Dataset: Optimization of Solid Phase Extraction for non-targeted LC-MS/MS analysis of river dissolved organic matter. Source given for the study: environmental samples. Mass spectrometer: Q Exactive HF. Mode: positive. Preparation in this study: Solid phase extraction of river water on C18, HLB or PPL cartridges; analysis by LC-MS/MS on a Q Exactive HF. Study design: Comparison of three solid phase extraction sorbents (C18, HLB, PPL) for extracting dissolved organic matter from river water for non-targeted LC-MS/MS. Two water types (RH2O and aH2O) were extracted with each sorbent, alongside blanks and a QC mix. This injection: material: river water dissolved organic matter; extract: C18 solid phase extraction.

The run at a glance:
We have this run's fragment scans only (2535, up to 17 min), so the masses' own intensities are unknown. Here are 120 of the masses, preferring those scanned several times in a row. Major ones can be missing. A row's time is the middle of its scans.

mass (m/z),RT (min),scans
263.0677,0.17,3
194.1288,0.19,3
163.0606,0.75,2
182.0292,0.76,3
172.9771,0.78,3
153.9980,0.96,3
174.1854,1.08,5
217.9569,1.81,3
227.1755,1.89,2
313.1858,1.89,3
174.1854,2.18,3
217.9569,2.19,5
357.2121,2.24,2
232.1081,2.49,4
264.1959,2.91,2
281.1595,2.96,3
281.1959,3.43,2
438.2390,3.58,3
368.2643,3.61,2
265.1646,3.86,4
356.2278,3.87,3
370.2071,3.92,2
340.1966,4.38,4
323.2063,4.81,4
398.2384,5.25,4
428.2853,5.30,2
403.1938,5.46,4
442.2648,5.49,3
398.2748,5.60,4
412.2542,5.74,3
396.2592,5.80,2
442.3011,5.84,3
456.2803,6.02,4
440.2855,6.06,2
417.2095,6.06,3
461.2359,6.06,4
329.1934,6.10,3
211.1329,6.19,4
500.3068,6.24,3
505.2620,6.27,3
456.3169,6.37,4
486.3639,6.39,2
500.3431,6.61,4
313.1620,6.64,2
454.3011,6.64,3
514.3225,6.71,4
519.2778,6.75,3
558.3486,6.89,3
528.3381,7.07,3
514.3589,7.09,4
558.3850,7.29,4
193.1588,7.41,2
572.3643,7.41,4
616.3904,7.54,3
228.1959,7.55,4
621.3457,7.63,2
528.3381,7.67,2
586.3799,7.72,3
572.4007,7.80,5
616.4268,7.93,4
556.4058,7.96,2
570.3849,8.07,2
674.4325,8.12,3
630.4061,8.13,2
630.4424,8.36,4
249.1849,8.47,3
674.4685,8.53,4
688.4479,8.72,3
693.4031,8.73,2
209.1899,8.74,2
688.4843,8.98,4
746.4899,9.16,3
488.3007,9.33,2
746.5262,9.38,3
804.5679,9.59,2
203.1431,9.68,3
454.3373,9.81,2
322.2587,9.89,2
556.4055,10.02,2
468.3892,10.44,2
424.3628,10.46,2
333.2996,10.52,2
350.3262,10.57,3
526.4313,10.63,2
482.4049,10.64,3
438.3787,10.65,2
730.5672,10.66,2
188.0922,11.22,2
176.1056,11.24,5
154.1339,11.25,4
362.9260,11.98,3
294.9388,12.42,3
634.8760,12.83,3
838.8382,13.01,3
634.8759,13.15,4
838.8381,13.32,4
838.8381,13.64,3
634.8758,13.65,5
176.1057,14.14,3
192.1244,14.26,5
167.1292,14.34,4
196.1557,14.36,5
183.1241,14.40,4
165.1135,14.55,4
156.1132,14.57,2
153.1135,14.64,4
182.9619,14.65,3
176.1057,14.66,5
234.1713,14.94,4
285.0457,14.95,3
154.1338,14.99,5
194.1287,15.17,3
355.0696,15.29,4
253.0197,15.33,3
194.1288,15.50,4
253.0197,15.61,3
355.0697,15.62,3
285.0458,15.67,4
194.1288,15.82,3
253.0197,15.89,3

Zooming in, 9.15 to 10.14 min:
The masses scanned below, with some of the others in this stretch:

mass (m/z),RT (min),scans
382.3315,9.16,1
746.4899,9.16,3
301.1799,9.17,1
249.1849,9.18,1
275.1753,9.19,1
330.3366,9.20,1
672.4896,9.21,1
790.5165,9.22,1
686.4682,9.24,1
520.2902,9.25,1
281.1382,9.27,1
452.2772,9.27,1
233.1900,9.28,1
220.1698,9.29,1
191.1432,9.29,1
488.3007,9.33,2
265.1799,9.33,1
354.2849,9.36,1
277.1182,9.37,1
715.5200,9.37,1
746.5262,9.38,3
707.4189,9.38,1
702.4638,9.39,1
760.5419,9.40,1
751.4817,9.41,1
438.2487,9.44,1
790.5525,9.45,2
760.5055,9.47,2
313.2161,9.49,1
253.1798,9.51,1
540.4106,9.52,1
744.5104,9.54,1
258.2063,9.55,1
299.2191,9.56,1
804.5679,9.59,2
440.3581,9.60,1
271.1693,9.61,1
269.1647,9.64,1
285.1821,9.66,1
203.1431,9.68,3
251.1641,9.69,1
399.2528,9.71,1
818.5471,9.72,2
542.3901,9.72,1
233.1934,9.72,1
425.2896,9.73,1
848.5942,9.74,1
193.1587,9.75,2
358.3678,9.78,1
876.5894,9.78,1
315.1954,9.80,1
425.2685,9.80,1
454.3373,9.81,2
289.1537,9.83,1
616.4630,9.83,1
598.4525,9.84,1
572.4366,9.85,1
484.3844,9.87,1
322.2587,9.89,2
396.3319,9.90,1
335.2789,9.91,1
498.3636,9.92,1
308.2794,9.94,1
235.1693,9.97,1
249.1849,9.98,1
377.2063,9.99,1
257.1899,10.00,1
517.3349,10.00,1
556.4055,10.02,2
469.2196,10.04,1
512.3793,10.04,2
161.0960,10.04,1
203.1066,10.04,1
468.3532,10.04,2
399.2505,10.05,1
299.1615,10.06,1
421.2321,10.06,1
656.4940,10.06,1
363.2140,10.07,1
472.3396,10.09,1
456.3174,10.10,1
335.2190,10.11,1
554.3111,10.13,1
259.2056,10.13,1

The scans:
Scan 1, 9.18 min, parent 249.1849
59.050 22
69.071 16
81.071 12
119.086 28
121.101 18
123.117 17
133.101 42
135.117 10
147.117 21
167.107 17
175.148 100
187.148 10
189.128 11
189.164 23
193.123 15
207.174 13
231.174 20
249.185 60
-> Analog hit: Walleminone | C=C1CC(O)C(O)C(C)C(=O)CC2C1CC2(C)C | [M+H-H2O]+ | delta +14.0157 | +CH2. Ion formula C16H25O2+. Most simply one more CH2 (methylated form or homolog), position undetermined. The scaffold is a hypothesis.
Peak formulas, by exact mass:
- 69.071: C5H9+
- 81.071: C6H9+
- 119.086: C9H11+
- 121.101: C9H13+
- 123.117: C9H15+
- 133.101: C10H13+
- 135.117: C10H15+
- 147.117: C11H15+
- 175.148: C13H19+ (C3H6O2 lost)
- 187.148: C14H19+ (C2H6O2 lost)
- 189.128: C13H17O+ (C3H8O lost)
- 189.164: C14H21+ (C2H4O2 lost)
- 231.174: C16H23O+ (H2O lost)
- 249.185: C16H25O2+ precursor

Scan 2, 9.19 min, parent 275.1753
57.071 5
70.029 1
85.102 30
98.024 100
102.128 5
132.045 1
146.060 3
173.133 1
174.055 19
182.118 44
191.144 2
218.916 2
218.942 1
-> Ion C16H23N2O2+, likely [M+H]+ of C16H22N2O2; structure open. Confidence 0.96. Likely class: Benzene and substituted derivatives.
Peak formulas, by exact mass:
- 57.071: C4H9+
- 85.102: C6H13+
- 98.024: C4H4NO2+
- 102.128: C6H16N+
- 174.055: C10H8NO2+
- 182.118: C10H16NO2+ (C6H7N lost)

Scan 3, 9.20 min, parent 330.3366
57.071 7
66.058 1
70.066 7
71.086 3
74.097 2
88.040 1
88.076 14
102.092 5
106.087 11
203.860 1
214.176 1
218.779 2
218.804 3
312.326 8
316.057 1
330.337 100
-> Composition C20H44NO2+; not identified further. Confidence 1.00.
Peak formulas, by exact mass:
- 57.071: C4H9+
- 71.086: C5H11+
- 312.326: C20H42NO+ (H2O lost)
- 330.337: C20H44NO2+ precursor

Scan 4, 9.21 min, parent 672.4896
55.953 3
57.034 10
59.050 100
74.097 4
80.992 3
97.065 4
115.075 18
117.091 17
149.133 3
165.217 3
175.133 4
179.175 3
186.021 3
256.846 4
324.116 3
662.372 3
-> Ion C33H70NO12+, likely [M+NH4]+ of C33H66O12; structure open. Confidence 0.95.
Structure candidates for C33H66O12 [M+NH4]+, most likely first:
- CC(O)COC(C)COC(C)COC(C)COC(C)COC(C)COC(C)COC(C)COC(C)COC(C)COCC1CO1 (in silico), p=8%
- CC(CO)OCC(C)OCC(C)OCC(C)OCC(C)OCC(C)OCC(C)OCC(C)OCC(C)OCC(C)OCC1CO1 (in silico), p=3%
- none of these, p=89%
Peak formulas, by exact mass:
- 57.034: C3H5O+
- 59.050: C3H7O+
- 115.075: C6H11O2+
- 117.091: C6H13O2+
- 175.133: C9H19O3+

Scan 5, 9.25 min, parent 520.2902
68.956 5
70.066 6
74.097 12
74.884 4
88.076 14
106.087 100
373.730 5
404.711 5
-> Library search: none. Tentative formulas, best first: C28H42NO8+, score 0.50. By mass alone: 106.087 C4H12NO2+, 88.076 C4H10NO+.

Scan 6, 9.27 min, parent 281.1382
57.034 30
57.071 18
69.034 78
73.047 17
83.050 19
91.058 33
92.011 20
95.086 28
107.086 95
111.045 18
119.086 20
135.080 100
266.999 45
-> Composition C15H21O5+; not identified further. Confidence 0.99.
Structure candidates, most likely first:
- Cc1ccc(C2OC(CO)C(O)C(C(O)CO)O2)cc1C as [M+H-H2O]+, p=8%
- Cc1ccc(C2OCC3OCC(O)C(O)C3O2)cc1C as [M+H]+ (in silico), p=4%
- none of these, p=88%
Peak formulas, by exact mass:
- 57.034: C3H5O+
- 57.071: C4H9+
- 69.034: C4H5O+
- 83.050: C5H7O+
- 95.086: C7H11+
- 107.086: C8H11+
- 111.045: C6H7O2+
- 119.086: C9H11+
- 135.080: C9H11O+

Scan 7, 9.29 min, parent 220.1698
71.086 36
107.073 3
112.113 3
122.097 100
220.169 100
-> Ion C14H22NO+, likely [M+H]+ of C14H21NO; structure open. Confidence 0.95.
Structure candidates for C14H21NO [M+H]+, most likely first:
- N-(3,5-dimethylphenyl)-2-ethylbutanamide, CCC(CC)C(=O)Nc1cc(C)cc(C)c1, p=13%
- N-(2,6-dimethylphenyl)-2,3-dimethylbutanamide, Cc1cccc(C)c1NC(=O)C(C)C(C)C, p=6%
- N-(2,4-dimethylphenyl)-2-ethylbutanamide, CCC(CC)C(=O)Nc1ccc(C)cc1C, p=5%
- none of these, p=76%
Peak formulas, by exact mass:
- 71.086: C5H11+
- 122.097: C8H12N+ (C6H10O lost)
- 220.169: C14H22NO+ precursor

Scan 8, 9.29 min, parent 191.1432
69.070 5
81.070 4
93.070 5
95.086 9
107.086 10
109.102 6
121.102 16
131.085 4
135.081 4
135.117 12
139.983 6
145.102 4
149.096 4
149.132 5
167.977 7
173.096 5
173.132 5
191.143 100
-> Composition C13H19O+; not identified further. Confidence 1.00.
Peak formulas, by exact mass:
- 69.070: C5H9+
- 81.070: C6H9+
- 93.070: C7H9+ (C6H10O lost)
- 95.086: C7H11+ (C6H8O lost)
- 107.086: C8H11+ (C5H8O lost)
- 109.102: C8H13+ (C5H6O lost)
- 121.102: C9H13+ (C4H6O lost)
- 131.085: C10H11+ (C3H8O lost)
- 135.081: C9H11O+ (C4H8 lost)
- 135.117: C10H15+ (C3H4O lost)
- 145.102: C11H13+ (C2H6O lost)
- 149.096: C10H13O+ (C3H6 lost)
- 149.132: C11H17+ (C2H2O lost)
- 173.132: C13H17+ (H2O lost)
- 191.143: C13H19O+ precursor

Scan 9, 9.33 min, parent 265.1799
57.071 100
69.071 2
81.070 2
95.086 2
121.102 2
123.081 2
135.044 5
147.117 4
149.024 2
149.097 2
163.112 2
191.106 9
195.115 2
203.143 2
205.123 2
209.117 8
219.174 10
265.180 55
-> Ion C16H25O3+, likely [M+H]+ of C16H24O3; structure open. Confidence 0.98.
Structure candidates for C16H24O3 [M+H]+, most likely first:
- 2-(3,5-ditert-butyl-4-hydroxyphenyl)acetic acid, CC(C)(C)c1cc(CC(=O)O)cc(C(C)(C)C)c1O, p=16%
- 1-(3,5-ditert-butyl-4-hydroxyphenyl)-2-hydroxyethanone, CC(C)(C)c1cc(C(=O)CO)cc(C(C)(C)C)c1O (in silico), p=3%
- none of these, p=81%
Peak formulas, by exact mass:
- 57.071: C4H9+
- 135.044: C8H7O2+
- 191.106: C12H15O2+ (C4H10O lost)
- 209.117: C12H17O3+ (C4H8 lost)
- 219.174: C15H23O+ (CH2O2 lost)
- 265.180: C16H25O3+ precursor

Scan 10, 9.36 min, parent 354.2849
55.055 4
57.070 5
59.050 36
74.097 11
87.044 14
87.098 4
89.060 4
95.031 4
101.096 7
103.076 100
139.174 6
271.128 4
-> Ion C17H40NO6+, likely [M+NH4]+ of C17H36O6; structure open. Confidence 0.93.
Structure candidates for C17H36O6 [M+NH4]+, most likely first:
- CCCCOCCOCCOCOCCOCCOCCCC, p=42%
- none of these, p=58%
Peak formulas, by exact mass:
- 55.055: C4H7+
- 57.070: C4H9+
- 59.050: C3H7O+
- 87.044: C4H7O2+
- 89.060: C4H9O2+
- 101.096: C6H13O+
- 103.076: C5H11O2+

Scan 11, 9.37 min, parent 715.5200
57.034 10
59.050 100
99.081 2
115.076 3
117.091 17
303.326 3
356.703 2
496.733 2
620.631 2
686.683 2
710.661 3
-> [M+H]+ of C36H74O13, probably PPG (12), CC(O)COC(C)COC(C)COC(C)COC(C)COC(C)COC(C)COC(C)COC(C)COC(C)COC(C)COC(C)CO. Confidence 0.88. Likely class: Organooxygen compounds.
Structure candidates for C36H74O13 [M+H]+, most likely first:
- PPG (12), CC(O)COC(C)COC(C)COC(C)COC(C)COC(C)COC(C)COC(C)COC(C)COC(C)COC(C)COC(C)CO, p=88%
- none of these, p=12%
Peak formulas, by exact mass:
- 57.034: C3H5O+
- 59.050: C3H7O+
- 117.091: C6H13O2+

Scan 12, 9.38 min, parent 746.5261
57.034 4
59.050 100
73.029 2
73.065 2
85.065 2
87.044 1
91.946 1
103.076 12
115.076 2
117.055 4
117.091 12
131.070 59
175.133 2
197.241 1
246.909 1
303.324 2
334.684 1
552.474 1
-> Ion C36H76NO14+, likely [M+NH4]+ of C36H72O14; structure open. Confidence 0.93. Likely class: Organooxygen compounds.
Structure candidates for C36H72O14 [M+NH4]+, most likely first:
- CC(O)COC(C)COC(C)COC(C)COC(C)COC(C)COC(C)COC(C)COC(C)COC(C)COC(C)COCCC(=O)O, p=16%
- none of these, p=84%
Peak formulas, by exact mass:
- 59.050: C3H7O+
- 103.076: C5H11O2+
- 117.091: C6H13O2+
- 131.070: C6H11O3+

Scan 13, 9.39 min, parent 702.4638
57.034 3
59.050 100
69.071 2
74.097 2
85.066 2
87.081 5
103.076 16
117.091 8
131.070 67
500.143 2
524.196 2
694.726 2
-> Ion C33H68NO14+, likely [M+NH4]+ of C33H64O14; structure open. Confidence 0.90.
Peak formulas, by exact mass:
- 59.050: C3H7O+
- 87.081: C5H11O+
- 103.076: C5H11O2+
- 117.091: C6H13O2+
- 131.070: C6H11O3+

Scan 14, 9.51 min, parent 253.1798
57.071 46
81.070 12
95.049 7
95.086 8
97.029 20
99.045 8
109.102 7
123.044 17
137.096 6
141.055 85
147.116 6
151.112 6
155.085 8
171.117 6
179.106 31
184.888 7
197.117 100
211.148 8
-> Ion C15H25O3+, likely [M+H]+ of C15H24O3; structure open. Confidence 0.93.
Structure candidates for C15H24O3 [M+H]+, most likely first:
- 5,7-ditert-butyl-8-oxabicyclo[3.2.1]octane-3,6-dione, CC(C)(C)C1C(=O)C2(C(C)(C)C)CC(=O)CC1O2, p=9%
- CC(C)(C)CC(=O)C=CC=CC(=O)OC(C)(C)C (in silico), p=4%
- none of these, p=87%
Peak formulas, by exact mass:
- 57.071: C4H9+
- 81.070: C6H9+
- 95.049: C6H7O+
- 95.086: C7H11+
- 97.029: C5H5O2+
- 99.045: C5H7O2+
- 109.102: C8H13+
- 123.044: C7H7O2+
- 137.096: C9H13O+
- 141.055: C7H9O3+
- 147.116: C11H15+
- 151.112: C10H15O+
- 155.085: C12H11+
- 171.117: C13H15+
- 179.106: C11H15O2+ (C4H10O lost)
- 197.117: C11H17O3+ (C4H8 lost)

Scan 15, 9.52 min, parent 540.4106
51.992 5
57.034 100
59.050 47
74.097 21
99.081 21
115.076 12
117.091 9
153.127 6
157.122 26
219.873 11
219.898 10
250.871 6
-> Composition C27H58NO9+; not identified further. Confidence 0.95.
Peak formulas, by exact mass:
- 57.034: C3H5O+
- 59.050: C3H7O+
- 99.081: C6H11O+
- 115.076: C6H11O2+
- 117.091: C6H13O2+
- 153.127: C10H17O+
- 157.122: C9H17O2+

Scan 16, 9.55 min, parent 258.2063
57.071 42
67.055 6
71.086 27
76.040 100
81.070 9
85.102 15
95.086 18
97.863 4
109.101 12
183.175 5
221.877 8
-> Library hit: N-Lauroylglycine; C14H27NO3; [M+H]+; CCCCCCCCCCCC(=O)NCC(=O)O. Branching and double-bond position are not determined by this spectrum.
Peak formulas, by exact mass:
- 57.071: C4H9+
- 67.055: C5H7+
- 71.086: C5H11+
- 76.040: C2H6NO2+
- 81.070: C6H9+
- 85.102: C6H13+
- 95.086: C7H11+
- 109.101: C8H13+

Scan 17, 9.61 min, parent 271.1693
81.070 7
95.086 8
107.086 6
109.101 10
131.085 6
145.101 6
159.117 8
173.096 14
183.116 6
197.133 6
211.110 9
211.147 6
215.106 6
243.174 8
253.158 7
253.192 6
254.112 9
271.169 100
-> Composition C18H23O2+; not identified further. Confidence 0.99.
Peak formulas, by exact mass:
- 81.070: C6H9+
- 95.086: C7H11+
- 107.086: C8H11+
- 109.101: C8H13+
- 145.101: C11H13+
- 159.117: C12H15+
- 173.096: C12H13O+ (C6H10O lost)
- 183.116: C14H15+ (C4H8O2 lost)
- 197.133: C15H17+ (C3H6O2 lost)
- 243.174: C17H23O+ (CO lost)
- 253.158: C18H21O+ (H2O lost)
- 271.169: C18H23O2+ precursor

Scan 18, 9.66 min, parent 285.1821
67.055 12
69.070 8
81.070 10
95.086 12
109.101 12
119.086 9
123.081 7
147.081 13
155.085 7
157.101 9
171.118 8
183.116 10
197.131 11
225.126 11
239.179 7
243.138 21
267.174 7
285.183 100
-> Best ion formula, uncertain: C12H30O5P+. Another ion of the same compound would help confirm this.

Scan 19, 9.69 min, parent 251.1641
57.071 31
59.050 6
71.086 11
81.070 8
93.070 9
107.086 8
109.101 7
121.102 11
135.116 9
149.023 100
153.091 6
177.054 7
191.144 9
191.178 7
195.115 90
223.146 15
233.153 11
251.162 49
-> Ion C15H23O3+, likely [M+H]+ of C15H22O3; structure open. Much of the strong signal is not assigned to this ion.

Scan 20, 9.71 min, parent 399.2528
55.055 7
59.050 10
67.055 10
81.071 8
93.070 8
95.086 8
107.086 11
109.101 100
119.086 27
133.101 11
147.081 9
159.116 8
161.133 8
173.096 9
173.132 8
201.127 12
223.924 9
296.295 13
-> Ion C25H35O4+, likely [M+H]+ of C25H34O4; structure open. Confidence 0.82. Likely class: Prenol lipids.
Peak formulas, by exact mass:
- 55.055: C4H7+
- 59.050: C3H7O+
- 67.055: C5H7+
- 81.071: C6H9+
- 93.070: C7H9+
- 95.086: C7H11+
- 107.086: C8H11+
- 109.101: C8H13+
- 119.086: C9H11+
- 133.101: C10H13+
- 147.081: C10H11O+
- 159.116: C12H15+
- 161.133: C12H17+
- 173.096: C12H13O+
- 173.132: C13H17+
- 201.127: C14H17O+

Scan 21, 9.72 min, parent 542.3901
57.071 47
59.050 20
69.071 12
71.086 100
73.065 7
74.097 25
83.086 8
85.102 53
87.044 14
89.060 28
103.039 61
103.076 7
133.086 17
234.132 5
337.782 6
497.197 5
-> Composition C26H56NO10+; not identified further. Confidence 1.00.
Peak formulas, by exact mass:
- 57.071: C4H9+
- 59.050: C3H7O+
- 69.071: C5H9+
- 71.086: C5H11+
- 73.065: C4H9O+
- 83.086: C6H11+
- 85.102: C6H13+
- 87.044: C4H7O2+
- 89.060: C4H9O2+
- 103.039: C4H7O3+
- 103.076: C5H11O2+
- 133.086: C6H13O3+

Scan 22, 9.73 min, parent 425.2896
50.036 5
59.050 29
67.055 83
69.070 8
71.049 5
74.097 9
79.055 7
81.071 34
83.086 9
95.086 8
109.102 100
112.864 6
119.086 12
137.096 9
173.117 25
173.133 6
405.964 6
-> Composition C24H41O6+; not identified further. Confidence 0.99.
Peak formulas, by exact mass:
- 59.050: C3H7O+
- 67.055: C5H7+
- 69.070: C5H9+
- 71.049: C4H7O+
- 79.055: C6H7+
- 81.071: C6H9+
- 83.086: C6H11+
- 95.086: C7H11+
- 109.102: C8H13+
- 119.086: C9H11+
- 137.096: C9H13O+
- 173.117: C9H17O3+
- 173.133: C13H17+

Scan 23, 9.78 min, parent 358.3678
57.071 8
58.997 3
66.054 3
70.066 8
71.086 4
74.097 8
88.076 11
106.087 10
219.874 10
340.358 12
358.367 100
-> Composition C22H48NO2+; not identified further. Confidence 1.00.
Peak formulas, by exact mass:
- 57.071: C4H9+
- 71.086: C5H11+
- 340.358: C22H46NO+ (H2O lost)
- 358.367: C22H48NO2+ precursor

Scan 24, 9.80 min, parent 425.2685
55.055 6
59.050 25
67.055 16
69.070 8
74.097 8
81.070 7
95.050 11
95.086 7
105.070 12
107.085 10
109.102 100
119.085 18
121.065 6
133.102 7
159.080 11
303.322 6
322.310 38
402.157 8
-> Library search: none. No confident formula. By mass alone: 121.065 C8H9O+, 119.085 C9H11+, 109.102 C8H13+, 107.085 C8H11+, 105.070 C8H9+, 95.086 C7H11+, 81.070 C6H9+, 69.070 C5H9+, 55.055 C4H7+.

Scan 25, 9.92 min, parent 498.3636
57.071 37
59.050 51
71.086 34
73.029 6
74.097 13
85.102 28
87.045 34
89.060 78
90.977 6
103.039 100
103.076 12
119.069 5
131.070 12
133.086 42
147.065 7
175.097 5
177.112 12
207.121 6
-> Tentatively CCCCCCCCCCOCCOCCOCCOCCOCCOCCOCC(=O)O or a related isomer (C24H48O9, [M+NH4]+). Confidence 0.59. Likely class: Carboxylic acids and derivatives.
Peak formulas, by exact mass:
- 57.071: C4H9+
- 59.050: C3H7O+
- 71.086: C5H11+
- 73.029: C3H5O2+
- 85.102: C6H13+
- 87.045: C4H7O2+
- 89.060: C4H9O2+
- 103.039: C4H7O3+
- 103.076: C5H11O2+
- 131.070: C6H11O3+
- 133.086: C6H13O3+
- 147.065: C6H11O4+
- 175.097: C8H15O4+
- 177.112: C8H17O4+

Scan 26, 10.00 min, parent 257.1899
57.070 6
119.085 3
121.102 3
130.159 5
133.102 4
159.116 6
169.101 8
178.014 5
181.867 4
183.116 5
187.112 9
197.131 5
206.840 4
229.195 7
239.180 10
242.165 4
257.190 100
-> Ion C18H25O+, likely [M+H]+ of C18H24O; structure open. Confidence 0.81.
Structure candidates, most likely first:
- Nandrolone, CC12CCC3C4CCC(=O)C=C4CCC3C1CCC2O as [M+H-H2O]+, p=15%
- CC1=CCC(C)(C)c2ccc(C3(C)CC3CO)cc21 as [M+H]+, p=4%
- C#CC(O)c1cc2c(cc1C)C(C)(C)CCC2(C)C as [M+H]+, p=3%
- none of these, p=78%
Peak formulas, by exact mass:
- 57.070: C4H9+
- 121.102: C9H13+
- 133.102: C10H13+
- 159.116: C12H15+ (C6H10O lost)
- 169.101: C13H13+ (C5H12O lost)
- 187.112: C13H15O+ (C5H10 lost)
- 229.195: C17H25+ (CO lost)
- 239.180: C18H23+ (H2O lost)
- 257.190: C18H25O+ precursor

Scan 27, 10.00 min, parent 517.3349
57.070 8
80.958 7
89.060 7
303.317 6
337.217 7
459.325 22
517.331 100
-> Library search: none. No confident formula. By mass alone: 89.060 C4H9O2+, 57.070 C4H9+.

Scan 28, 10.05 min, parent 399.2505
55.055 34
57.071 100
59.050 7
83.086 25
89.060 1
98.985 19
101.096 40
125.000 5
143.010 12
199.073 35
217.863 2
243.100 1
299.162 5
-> Level 2: Tri(butoxyethyl)phosphate | C18H39O7P | [M+H]+ | CCCCOCCOP(=O)(OCCOCCCC)OCCOCCCC.
Peak formulas, by exact mass:
- 55.055: C4H7+
- 57.071: C4H9+
- 59.050: C3H7O+
- 83.086: C6H11+
- 89.060: C4H9O2+
- 98.985: H4O4P+
- 101.096: C6H13O+
- 125.000: C2H6O4P+
- 143.010: C2H8O5P+
- 199.073: C6H16O5P+
- 243.100: C8H20O6P+
- 299.162: C12H28O6P+

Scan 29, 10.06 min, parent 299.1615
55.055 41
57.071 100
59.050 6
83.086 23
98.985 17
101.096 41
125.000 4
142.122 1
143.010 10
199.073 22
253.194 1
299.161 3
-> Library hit: Bis(2-butoxyethyl) hydrogen phosphate; C12H27O6P; [M+H]+; CCCCOCCOP(=O)(O)OCCOCCCC.
Peak formulas, by exact mass:
- 55.055: C4H7+
- 57.071: C4H9+ (*CCCC)
- 59.050: C3H7O+
- 83.086: C6H11+
- 98.985: H4O4P+
- 101.096: C6H13O+ (*CCOCCCC)
- 143.010: C2H8O5P+
- 199.073: C6H16O5P+ (*OP(=O)(O)OCCOCCCC)
- 299.161: C12H28O6P+ precursor

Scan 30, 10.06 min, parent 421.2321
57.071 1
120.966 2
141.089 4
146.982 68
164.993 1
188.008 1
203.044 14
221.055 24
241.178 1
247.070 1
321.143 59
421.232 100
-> Comes out with scan 28, and the two masses fit one molecule, C18H39O7P, as [M+H]+ there and [M+Na]+ here. That would make the ion C18H39NaO7P+.
Structure candidates for C18H39O7P [M+Na]+, most likely first:
- Tri(butoxyethyl)phosphate, CCCCOCCOP(=O)(OCCOCCCC)OCCOCCCC, p=17%
- none of these, p=83%
Peak formulas, by exact mass:
- 141.089: C6H14NaO2+
- 146.982: C2H5NaO4P+
- 203.044: C6H13NaO4P+
- 221.055: C6H15NaO5P+
- 321.143: C12H27NaO6P+
- 421.232: C18H39NaO7P+ precursor

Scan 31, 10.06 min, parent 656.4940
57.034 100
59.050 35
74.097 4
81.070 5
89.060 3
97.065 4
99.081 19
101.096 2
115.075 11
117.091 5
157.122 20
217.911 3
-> Ion C33H70NO11+, likely [M+NH4]+ of C33H66O11; structure open. Confidence 0.96.
Structure candidates for C33H66O11 [M+NH4]+, most likely first:
- C=CCOCC(C)OCC(C)OCC(C)OCC(C)OCC(C)OCC(C)OCC(C)OCC(C)OCC(C)OCC(C)O (in silico), p=10%
- C=CCOC(C)COC(C)COC(C)COC(C)COC(C)COC(C)COC(C)COC(C)COC(C)COC(C)CO (in silico), p=8%
- CCC(C)(C)C(=O)OCC(C)OCC(C)OCC(C)OCC(C)OCC(C)OCC(C)OCC(C)OCC(C)OCC(C)O, p=3%
- C=CCOCCCOCCCOCCCOCCCOCCCOCCCOCCCOCCCOCCCOCC(C)O, p=3%
- none of these, p=76%
Peak formulas, by exact mass:
- 57.034: C3H5O+
- 59.050: C3H7O+
- 81.070: C6H9+
- 99.081: C6H11O+
- 115.075: C6H11O2+
- 117.091: C6H13O2+
- 157.122: C9H17O2+

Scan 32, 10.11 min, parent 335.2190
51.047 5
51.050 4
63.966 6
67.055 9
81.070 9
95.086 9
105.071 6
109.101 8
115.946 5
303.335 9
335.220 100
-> Composition C18H32NaO4+; not identified further. Another ion of the same compound would help confirm this. Confidence 0.95.
Peak formulas, by exact mass:
- 67.055: C5H7+
- 81.070: C6H9+
- 95.086: C7H11+
- 105.071: C8H9+
- 109.101: C8H13+
- 335.220: C18H32NaO4+ precursor

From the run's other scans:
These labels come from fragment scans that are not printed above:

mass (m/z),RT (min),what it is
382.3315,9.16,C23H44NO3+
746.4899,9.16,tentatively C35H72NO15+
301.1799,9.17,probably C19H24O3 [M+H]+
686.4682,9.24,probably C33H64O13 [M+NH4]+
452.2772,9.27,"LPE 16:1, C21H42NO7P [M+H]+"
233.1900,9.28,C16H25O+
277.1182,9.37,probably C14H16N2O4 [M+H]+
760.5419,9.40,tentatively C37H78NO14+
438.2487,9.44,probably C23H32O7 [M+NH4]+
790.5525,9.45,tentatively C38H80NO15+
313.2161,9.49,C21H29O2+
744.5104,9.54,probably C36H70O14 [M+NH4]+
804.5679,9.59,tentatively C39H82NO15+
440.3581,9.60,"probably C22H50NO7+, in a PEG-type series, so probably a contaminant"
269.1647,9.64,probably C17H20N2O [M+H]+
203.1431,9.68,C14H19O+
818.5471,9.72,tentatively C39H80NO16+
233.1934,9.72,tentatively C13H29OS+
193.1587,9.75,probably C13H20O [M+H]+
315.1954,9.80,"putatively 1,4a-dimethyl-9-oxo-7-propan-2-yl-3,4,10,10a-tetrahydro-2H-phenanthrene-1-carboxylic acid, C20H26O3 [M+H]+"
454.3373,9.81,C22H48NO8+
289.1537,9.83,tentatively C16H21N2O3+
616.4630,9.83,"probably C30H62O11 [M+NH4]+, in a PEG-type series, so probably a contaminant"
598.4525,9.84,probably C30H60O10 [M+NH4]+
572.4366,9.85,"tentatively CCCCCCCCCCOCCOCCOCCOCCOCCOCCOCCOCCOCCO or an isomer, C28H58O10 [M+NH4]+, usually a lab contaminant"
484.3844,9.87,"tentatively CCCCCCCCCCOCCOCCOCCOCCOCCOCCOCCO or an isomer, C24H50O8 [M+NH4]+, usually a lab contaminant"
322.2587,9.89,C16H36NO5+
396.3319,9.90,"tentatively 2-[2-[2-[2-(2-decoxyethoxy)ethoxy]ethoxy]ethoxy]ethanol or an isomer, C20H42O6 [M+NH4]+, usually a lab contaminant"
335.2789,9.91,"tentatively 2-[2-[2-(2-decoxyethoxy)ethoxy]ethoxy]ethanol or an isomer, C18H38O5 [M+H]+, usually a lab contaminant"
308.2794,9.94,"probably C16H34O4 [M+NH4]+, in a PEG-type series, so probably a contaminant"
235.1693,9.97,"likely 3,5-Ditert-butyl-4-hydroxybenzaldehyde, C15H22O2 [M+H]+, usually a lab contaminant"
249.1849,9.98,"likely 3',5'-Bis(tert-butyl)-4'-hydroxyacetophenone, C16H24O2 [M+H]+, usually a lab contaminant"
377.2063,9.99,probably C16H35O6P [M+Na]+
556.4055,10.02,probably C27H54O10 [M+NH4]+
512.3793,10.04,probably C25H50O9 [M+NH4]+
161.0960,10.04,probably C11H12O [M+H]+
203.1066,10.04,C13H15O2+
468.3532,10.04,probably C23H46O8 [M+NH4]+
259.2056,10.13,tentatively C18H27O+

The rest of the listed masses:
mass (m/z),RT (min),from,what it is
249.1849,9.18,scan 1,C16H25O2+
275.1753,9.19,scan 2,probably C16H22N2O2 [M+H]+
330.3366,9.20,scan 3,C20H44NO2+
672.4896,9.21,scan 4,probably C33H66O12 [M+NH4]+
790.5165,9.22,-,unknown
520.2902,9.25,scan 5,unknown
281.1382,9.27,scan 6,C15H21O5+
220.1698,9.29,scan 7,probably C14H21NO [M+H]+
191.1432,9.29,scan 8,C13H19O+
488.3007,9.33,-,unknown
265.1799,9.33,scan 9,probably C16H24O3 [M+H]+
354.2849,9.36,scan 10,probably C17H36O6 [M+NH4]+
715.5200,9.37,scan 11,"likely PPG (12), C36H74O13 [M+H]+, usually a lab contaminant"
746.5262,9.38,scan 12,probably C36H72O14 [M+NH4]+
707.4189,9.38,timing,probably [M+Na]+ of the molecule that gives 702.4638 (C33H64O14)
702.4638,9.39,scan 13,probably C33H64O14 [M+NH4]+
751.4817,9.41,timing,probably [M+Na]+ of the molecule that gives 746.5262 (C36H72O14)
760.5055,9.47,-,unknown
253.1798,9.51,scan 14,probably C15H24O3 [M+H]+
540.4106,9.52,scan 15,C27H58NO9+
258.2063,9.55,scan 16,"putatively N-Lauroylglycine or an isomer, C14H27NO3 [M+H]+"
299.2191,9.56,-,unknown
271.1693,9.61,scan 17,C18H23O2+
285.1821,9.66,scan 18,tentatively C12H30O5P+
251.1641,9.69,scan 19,probably C15H22O3 [M+H]+ (the spectrum may be mixed)
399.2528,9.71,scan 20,probably C25H34O4 [M+H]+
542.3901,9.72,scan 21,C26H56NO10+
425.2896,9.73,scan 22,C24H41O6+
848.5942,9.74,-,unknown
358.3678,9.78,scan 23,C22H48NO2+
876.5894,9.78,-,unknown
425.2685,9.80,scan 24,unknown
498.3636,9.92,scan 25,"tentatively CCCCCCCCCCOCCOCCOCCOCCOCCOCCOCC(=O)O or an isomer, C24H48O9 [M+NH4]+, usually a lab contaminant"
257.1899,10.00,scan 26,probably C18H24O [M+H]+
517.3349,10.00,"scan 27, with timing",probably [M+Na]+ of the molecule that gives 512.3793 (C25H50O9)
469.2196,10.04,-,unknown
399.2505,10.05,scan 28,"putatively Tri(butoxyethyl)phosphate, C18H39O7P [M+H]+, usually a lab contaminant"
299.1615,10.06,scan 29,"putatively Bis(2-butoxyethyl) hydrogen phosphate, C12H27O6P [M+H]+, usually a lab contaminant"
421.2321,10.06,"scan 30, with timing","probably [M+Na]+ of the molecule that gives 399.2505 (putatively Tri(butoxyethyl)phosphate), usually a lab contaminant"
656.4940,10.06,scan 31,probably C33H66O11 [M+NH4]+
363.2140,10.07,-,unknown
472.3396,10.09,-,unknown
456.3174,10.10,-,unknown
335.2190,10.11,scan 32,probably C18H32NaO4+
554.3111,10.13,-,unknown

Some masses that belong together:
- At 9.38 min, 2 masses probably come from one molecule, C36H72O14: 746.5262 [M+NH4]+ and 751.4817 [M+Na]+.
- At 9.39 min, 2 masses probably come from one molecule, C33H64O14: 702.4638 [M+NH4]+ and 707.4189 [M+Na]+.
- At 10.04 min, 2 masses probably come from one molecule, C25H50O9: 512.3793 [M+NH4]+ and 517.3349 [M+Na]+.
- At 10.05 min, 2 masses probably come from one molecule, putatively Tri(butoxyethyl)phosphate (C18H39O7P), usually a lab contaminant: 399.2505 [M+H]+ and 421.2321 [M+Na]+.